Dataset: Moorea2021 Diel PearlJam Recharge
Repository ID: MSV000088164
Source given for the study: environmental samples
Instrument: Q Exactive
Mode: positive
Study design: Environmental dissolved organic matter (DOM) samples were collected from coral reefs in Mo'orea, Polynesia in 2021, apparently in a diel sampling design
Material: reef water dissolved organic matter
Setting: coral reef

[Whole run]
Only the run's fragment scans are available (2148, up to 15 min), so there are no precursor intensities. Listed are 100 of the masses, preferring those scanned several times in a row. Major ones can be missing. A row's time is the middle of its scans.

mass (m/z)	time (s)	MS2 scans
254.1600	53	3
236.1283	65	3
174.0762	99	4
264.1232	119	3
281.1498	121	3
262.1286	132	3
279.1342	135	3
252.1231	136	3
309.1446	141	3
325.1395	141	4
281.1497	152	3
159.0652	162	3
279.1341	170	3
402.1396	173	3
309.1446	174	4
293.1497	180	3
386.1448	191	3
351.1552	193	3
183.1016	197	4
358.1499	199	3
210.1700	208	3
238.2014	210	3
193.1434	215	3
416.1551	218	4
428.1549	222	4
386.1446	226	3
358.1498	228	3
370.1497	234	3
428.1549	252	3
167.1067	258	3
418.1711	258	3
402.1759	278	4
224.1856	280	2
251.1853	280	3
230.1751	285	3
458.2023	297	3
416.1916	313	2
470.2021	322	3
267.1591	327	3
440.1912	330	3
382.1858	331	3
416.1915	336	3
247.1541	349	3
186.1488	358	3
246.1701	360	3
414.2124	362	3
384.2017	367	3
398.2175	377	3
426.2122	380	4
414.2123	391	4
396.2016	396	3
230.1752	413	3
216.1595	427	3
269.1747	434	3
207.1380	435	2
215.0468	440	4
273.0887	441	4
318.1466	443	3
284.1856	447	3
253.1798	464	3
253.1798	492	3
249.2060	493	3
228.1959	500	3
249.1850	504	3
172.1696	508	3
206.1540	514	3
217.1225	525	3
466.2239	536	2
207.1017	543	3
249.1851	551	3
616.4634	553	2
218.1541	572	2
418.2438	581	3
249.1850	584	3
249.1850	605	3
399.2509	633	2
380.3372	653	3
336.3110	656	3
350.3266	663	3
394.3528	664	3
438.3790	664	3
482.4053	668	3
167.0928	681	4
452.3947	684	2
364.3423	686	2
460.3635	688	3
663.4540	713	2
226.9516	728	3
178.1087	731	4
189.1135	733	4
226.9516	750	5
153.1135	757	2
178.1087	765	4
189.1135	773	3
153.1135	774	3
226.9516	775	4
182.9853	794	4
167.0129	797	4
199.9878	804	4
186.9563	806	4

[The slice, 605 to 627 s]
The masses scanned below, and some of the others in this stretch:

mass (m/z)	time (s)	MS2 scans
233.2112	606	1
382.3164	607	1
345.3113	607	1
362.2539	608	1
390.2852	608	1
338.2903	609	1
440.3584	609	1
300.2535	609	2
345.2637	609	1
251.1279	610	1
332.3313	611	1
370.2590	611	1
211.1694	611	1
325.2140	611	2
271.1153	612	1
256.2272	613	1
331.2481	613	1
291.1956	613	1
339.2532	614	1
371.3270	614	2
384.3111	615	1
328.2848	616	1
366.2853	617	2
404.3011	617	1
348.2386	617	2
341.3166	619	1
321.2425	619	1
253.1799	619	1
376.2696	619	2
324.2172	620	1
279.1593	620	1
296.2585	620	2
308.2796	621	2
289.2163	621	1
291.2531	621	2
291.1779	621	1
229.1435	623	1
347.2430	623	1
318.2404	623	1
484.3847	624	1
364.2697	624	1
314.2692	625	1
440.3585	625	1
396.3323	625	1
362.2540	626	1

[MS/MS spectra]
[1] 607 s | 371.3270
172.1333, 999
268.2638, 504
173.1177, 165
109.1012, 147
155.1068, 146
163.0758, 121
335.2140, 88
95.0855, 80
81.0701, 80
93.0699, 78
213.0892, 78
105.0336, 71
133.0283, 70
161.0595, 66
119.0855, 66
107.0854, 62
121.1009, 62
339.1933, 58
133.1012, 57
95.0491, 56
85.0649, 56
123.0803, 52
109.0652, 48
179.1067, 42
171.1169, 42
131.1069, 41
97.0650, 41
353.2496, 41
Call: Ion formula probably C21H43N2O3+. A better scan would help confirm this.

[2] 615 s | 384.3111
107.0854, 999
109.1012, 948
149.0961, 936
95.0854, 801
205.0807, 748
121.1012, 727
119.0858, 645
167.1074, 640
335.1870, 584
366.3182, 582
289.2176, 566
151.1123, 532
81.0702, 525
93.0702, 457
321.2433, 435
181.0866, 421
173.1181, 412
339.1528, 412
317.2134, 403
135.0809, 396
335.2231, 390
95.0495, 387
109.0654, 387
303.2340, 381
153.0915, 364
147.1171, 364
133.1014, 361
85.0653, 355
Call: Assigned ions: 149.0961 C10H13O+, 121.1012 C9H13+, 119.0858 C9H11+, 109.1012 C8H13+, 107.0854 C8H11+, 95.0854 C7H11+. Ion formula probably C22H42NO4+.

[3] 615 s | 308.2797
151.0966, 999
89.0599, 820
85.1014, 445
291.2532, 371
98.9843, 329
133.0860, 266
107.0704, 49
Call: Assigned ions: 291.2532 C16H35O4+, 151.0966 C6H15O4+, 107.0704 C4H11O3+, 85.1014 C6H13+. Tentatively 2-[2-(2-decoxyethoxy)ethoxy]ethanol, CCCCCCCCCCOCCOCCOCCO or a related isomer (C16H34O4, [M+NH4]+). Likely class: Organooxygen compounds.

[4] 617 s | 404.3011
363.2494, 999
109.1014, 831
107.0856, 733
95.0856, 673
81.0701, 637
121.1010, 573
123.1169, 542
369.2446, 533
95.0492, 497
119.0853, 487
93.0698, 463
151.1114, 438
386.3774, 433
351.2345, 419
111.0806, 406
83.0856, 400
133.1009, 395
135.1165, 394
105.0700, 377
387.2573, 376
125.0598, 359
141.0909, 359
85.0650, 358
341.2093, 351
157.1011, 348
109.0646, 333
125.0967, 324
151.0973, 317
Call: Assigned ions: 109.1014 C8H13+, 107.0856 C8H11+. Ion formula probably C21H42NO6+.

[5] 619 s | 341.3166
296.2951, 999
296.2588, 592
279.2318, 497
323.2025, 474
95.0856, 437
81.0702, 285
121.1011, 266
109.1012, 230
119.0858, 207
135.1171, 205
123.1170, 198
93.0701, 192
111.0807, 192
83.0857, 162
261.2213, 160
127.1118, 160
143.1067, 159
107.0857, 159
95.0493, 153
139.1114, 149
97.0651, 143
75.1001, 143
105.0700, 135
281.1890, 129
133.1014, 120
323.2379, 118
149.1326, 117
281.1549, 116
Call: Ranked ion formulas (unconfirmed): C20H41N2O2+, score 0.54. Top candidate: [M+H]+ of C20H40N2O2. Assuming C20H41N2O2+: assigned product ions: 296.2951 C19H38NO+, 296.2588 C18H34NO2+. Neutral losses: CH3NO to 296.2951, C2H7N to 296.2588.

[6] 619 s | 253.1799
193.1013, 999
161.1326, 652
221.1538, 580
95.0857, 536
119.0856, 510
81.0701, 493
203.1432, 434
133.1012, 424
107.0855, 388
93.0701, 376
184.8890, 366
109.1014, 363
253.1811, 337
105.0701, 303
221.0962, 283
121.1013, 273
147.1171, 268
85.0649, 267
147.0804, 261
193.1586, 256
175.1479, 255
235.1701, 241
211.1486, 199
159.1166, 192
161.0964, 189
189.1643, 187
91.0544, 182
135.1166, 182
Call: Peaks explained: 221.1538 C14H21O2+, 161.1326 C12H17+. The ion is C15H25O3+.

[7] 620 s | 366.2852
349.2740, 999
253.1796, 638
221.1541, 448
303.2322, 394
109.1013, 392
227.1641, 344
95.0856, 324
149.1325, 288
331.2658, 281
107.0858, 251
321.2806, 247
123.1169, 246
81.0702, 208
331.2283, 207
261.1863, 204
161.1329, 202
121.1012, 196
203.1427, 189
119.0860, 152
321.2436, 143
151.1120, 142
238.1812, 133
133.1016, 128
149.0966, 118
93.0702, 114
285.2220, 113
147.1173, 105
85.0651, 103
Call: Ion formula probably C18H40NO6+. Another ion of the same compound would help confirm this.

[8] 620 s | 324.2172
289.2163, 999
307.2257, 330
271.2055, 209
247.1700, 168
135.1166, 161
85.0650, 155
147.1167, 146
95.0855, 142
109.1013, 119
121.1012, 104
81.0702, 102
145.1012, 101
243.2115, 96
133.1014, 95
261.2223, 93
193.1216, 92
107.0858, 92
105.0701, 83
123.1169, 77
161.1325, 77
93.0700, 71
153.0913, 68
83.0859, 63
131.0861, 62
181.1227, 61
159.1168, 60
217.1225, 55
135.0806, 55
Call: Fragments with one fitting formula: 147.1167 C11H15+, 135.1166 C10H15+, 109.1013 C8H13+, 95.0855 C7H11+, 85.0650 C5H9O+.

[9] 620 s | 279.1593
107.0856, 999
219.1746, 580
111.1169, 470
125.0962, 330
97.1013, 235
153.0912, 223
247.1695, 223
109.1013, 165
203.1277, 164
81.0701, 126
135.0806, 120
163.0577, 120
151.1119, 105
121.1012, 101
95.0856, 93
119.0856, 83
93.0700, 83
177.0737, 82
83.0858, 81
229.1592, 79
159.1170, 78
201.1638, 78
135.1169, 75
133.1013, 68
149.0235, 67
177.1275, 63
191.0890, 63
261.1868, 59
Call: Fragment formulas: 125.0962 C8H13O+, 111.1169 C8H15+, 107.0856 C8H11+. Tentatively 1-O-methyl 9-O-phenyl nonanedioate, COC(=O)CCCCCCCC(=O)Oc1ccccc1 or a related isomer (C16H22O4, [M+H]+).
Structure candidates for C16H22O4 [M+H]+, most likely first:
- 30% 1-O-methyl 9-O-phenyl nonanedioate, COC(=O)CCCCCCCC(=O)Oc1ccccc1
- 70% something else

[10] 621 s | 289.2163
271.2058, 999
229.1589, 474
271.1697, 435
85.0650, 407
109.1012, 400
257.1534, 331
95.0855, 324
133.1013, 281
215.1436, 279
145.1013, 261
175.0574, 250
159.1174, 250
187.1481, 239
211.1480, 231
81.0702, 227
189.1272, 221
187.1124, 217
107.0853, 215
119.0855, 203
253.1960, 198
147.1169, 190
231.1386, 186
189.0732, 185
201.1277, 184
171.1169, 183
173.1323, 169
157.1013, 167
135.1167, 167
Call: Neutral losses: H2O to 271.2058, 2 H2O to 253.1960. Fragments with one fitting formula: 145.1013 C11H13+, 133.1013 C10H13+, 109.1012 C8H13+, 95.0855 C7H11+, 85.0650 C5H9O+.

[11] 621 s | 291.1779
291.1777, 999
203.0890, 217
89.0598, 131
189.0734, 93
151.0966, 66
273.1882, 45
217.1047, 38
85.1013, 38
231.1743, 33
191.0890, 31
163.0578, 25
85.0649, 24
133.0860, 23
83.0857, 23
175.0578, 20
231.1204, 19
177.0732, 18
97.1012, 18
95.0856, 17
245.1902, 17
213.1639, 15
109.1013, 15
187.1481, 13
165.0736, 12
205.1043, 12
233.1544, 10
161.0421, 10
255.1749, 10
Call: Ion formula probably C18H27OS+. A better scan would help confirm this.

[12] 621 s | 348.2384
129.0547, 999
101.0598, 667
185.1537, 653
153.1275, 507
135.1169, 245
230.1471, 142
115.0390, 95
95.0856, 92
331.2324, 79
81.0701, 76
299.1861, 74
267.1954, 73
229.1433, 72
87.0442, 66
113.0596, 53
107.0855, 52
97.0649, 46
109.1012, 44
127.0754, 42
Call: Assigned ions: 129.0547 C6H9O3+, 101.0598 C5H9O2+. Tentatively 6-(5-hexoxy-5-oxopentanoyl)oxyhexanoic acid, CCCCCCOC(=O)CCCC(=O)OCCCCCC(=O)O or a related isomer (C17H30O6, [M+NH4]+). Likely class: Fatty Acyls.

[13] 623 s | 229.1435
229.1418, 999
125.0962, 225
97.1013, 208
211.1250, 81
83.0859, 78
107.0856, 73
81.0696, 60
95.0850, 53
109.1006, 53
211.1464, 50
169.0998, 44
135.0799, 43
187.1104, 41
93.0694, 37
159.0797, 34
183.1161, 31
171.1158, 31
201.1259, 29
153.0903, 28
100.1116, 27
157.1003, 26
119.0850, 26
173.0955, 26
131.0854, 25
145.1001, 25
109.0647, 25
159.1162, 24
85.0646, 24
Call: Neutral losses: C5H8O4 to 97.1013, C6H10O4 to 83.0859. Fragments with one fitting formula: 125.0962 C8H13O+, 107.0856 C8H11+, 97.1013 C7H13+, 83.0859 C6H11+, 81.0696 C6H9+.

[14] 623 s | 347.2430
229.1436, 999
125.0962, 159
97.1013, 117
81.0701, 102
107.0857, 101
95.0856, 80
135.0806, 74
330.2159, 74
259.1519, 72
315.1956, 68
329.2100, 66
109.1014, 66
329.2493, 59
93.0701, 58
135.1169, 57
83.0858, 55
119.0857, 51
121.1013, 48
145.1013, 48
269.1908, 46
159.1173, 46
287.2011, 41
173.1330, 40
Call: Likely formula C18H34O6 ([M+H]+, ion C18H35O6+). Likely class: Fatty Acyls. A better scan would help confirm this.
Structure candidates for C18H34O6 [M+H]+, most likely first:
- 22% 6-O-[2-(2-hydroxyethoxy)ethyl] 1-O-octyl hexanedioate, CCCCCCCCOC(=O)CCCCC(=O)OCCOCCO
- 78% something else

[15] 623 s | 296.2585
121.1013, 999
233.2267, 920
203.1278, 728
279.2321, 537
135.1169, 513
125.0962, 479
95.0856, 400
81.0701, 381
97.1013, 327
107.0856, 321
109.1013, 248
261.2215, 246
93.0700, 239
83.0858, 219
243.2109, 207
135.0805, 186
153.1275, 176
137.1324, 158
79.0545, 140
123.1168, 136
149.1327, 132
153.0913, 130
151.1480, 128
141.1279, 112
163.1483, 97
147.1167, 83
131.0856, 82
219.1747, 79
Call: Assigned ions: 279.2321 C18H31O2+, 233.2267 C17H29+, 121.1013 C9H13+. Tentatively the lipid FA 18:3 (C18H30O2, [M+NH4]+).

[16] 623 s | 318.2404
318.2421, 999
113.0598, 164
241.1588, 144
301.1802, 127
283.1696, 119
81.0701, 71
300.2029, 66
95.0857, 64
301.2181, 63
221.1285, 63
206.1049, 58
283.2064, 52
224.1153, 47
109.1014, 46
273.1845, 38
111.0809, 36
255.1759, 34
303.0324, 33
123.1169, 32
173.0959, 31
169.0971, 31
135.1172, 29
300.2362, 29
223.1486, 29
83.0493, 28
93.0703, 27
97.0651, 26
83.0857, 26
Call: The ion is C18H33NNaO2+. Another ion of the same compound would help confirm this.

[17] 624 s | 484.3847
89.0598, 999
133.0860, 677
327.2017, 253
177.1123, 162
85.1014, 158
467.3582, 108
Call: Assigned ions: 133.0860 C6H13O3+, 89.0598 C4H9O2+. Tentatively CCCCCCCCCCOCCOCCOCCOCCOCCOCCOCCO or a related isomer (C24H50O8, [M+NH4]+). Likely class: Organooxygen compounds.

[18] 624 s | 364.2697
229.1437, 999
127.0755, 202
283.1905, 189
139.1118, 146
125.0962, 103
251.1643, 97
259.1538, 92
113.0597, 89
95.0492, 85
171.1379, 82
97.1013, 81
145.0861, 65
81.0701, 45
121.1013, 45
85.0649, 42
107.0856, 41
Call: Elutes with scan 14, and the two masses fit one molecule, C18H34O6, as [M+H]+ there and [M+NH4]+ here. That would make the ion C18H38NO6+.

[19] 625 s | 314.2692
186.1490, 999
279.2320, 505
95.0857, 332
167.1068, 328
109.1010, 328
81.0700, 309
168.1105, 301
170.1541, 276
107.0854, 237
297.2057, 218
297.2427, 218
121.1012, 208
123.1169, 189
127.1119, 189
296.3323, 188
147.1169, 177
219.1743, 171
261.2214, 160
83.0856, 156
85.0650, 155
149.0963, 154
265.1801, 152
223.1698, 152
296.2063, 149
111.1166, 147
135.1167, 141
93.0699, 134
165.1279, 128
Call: Assigned product ions: 279.2320 C18H31O2+, 186.1490 C10H20NO2+. The ion is C18H36NO3+.

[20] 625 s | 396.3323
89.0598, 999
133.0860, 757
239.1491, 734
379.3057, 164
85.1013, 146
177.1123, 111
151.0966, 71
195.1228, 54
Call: Fragments: 379.3057 C20H43O6+, 239.1491 C10H23O6+, 177.1123 C8H17O4+, 133.0860 C6H13O3+, 89.0598 C4H9O2+, 85.1013 C6H13+. Tentatively 2-[2-[2-[2-(2-decoxyethoxy)ethoxy]ethoxy]ethoxy]ethanol, CCCCCCCCCCOCCOCCOCCOCCOCCO or a related isomer (C20H42O6, [M+NH4]+). Likely class: Organooxygen compounds.

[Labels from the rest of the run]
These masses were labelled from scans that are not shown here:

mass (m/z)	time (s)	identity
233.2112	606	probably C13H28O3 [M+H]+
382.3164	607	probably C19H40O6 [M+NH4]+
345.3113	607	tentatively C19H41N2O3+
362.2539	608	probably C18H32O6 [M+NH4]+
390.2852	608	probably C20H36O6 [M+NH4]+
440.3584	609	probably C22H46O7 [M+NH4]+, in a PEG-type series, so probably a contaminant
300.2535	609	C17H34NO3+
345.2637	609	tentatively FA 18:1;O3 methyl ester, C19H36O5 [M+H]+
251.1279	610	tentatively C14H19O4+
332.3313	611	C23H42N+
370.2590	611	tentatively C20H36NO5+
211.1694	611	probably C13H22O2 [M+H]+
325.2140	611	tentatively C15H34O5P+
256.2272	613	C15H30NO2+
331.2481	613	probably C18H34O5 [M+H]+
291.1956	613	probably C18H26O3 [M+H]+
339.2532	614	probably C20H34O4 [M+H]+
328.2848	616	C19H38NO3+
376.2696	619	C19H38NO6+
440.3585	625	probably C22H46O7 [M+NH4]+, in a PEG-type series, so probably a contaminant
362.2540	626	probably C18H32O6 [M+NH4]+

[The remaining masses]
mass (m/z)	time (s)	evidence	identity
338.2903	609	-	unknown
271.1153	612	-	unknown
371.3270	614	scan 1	tentatively C21H43N2O3+
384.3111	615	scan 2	tentatively C22H42NO4+
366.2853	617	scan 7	tentatively C18H40NO6+
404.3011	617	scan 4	tentatively C21H42NO6+
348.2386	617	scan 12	tentatively 6-(5-hexoxy-5-oxopentanoyl)oxyhexanoic acid or an isomer, C17H30O6 [M+NH4]+, usually a lab contaminant
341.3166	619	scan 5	unknown
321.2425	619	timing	probably [M+H-H2O]+ of the molecule that gives 339.2532 (C20H34O4)
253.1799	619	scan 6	C15H25O3+
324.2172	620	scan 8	unknown
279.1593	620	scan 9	tentatively 1-O-methyl 9-O-phenyl nonanedioate or an isomer, C16H22O4 [M+H]+
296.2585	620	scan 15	tentatively FA 18:3, C18H30O2 [M+NH4]+
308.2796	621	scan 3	tentatively 2-[2-(2-decoxyethoxy)ethoxy]ethanol or an isomer, C16H34O4 [M+NH4]+, usually a lab contaminant
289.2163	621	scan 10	unknown
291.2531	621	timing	probably [M+H]+ of the molecule that gives 308.2796 (tentatively 2-[2-(2-decoxyethoxy)ethoxy]ethanol or an isomer), usually a lab contaminant
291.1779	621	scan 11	tentatively C18H27OS+
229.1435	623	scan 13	unknown
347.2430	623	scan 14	probably C18H34O6 [M+H]+
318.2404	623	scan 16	probably C18H33NNaO2+
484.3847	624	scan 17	tentatively CCCCCCCCCCOCCOCCOCCOCCOCCOCCOCCO or an isomer, C24H50O8 [M+NH4]+, usually a lab contaminant
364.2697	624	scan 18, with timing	probably [M+NH4]+ of the molecule that gives 347.2430 (C18H34O6)
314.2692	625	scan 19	C18H36NO3+
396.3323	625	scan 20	tentatively 2-[2-[2-[2-(2-decoxyethoxy)ethoxy]ethoxy]ethoxy]ethanol or an isomer, C20H42O6 [M+NH4]+, usually a lab contaminant

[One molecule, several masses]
- At 614 s, 2 masses probably come from one molecule, C20H34O4: 339.2532 [M+H]+ and 321.2425 [M+H-H2O]+.
- At 621 s, 2 masses probably come from one molecule, tentatively 2-[2-(2-decoxyethoxy)ethoxy]ethanol or an isomer (C16H34O4), usually a lab contaminant: 308.2796 [M+NH4]+ and 291.2531 [M+H]+.
- At 623 s, 2 masses probably come from one molecule, C18H34O6: 347.2430 [M+H]+ and 364.2697 [M+NH4]+.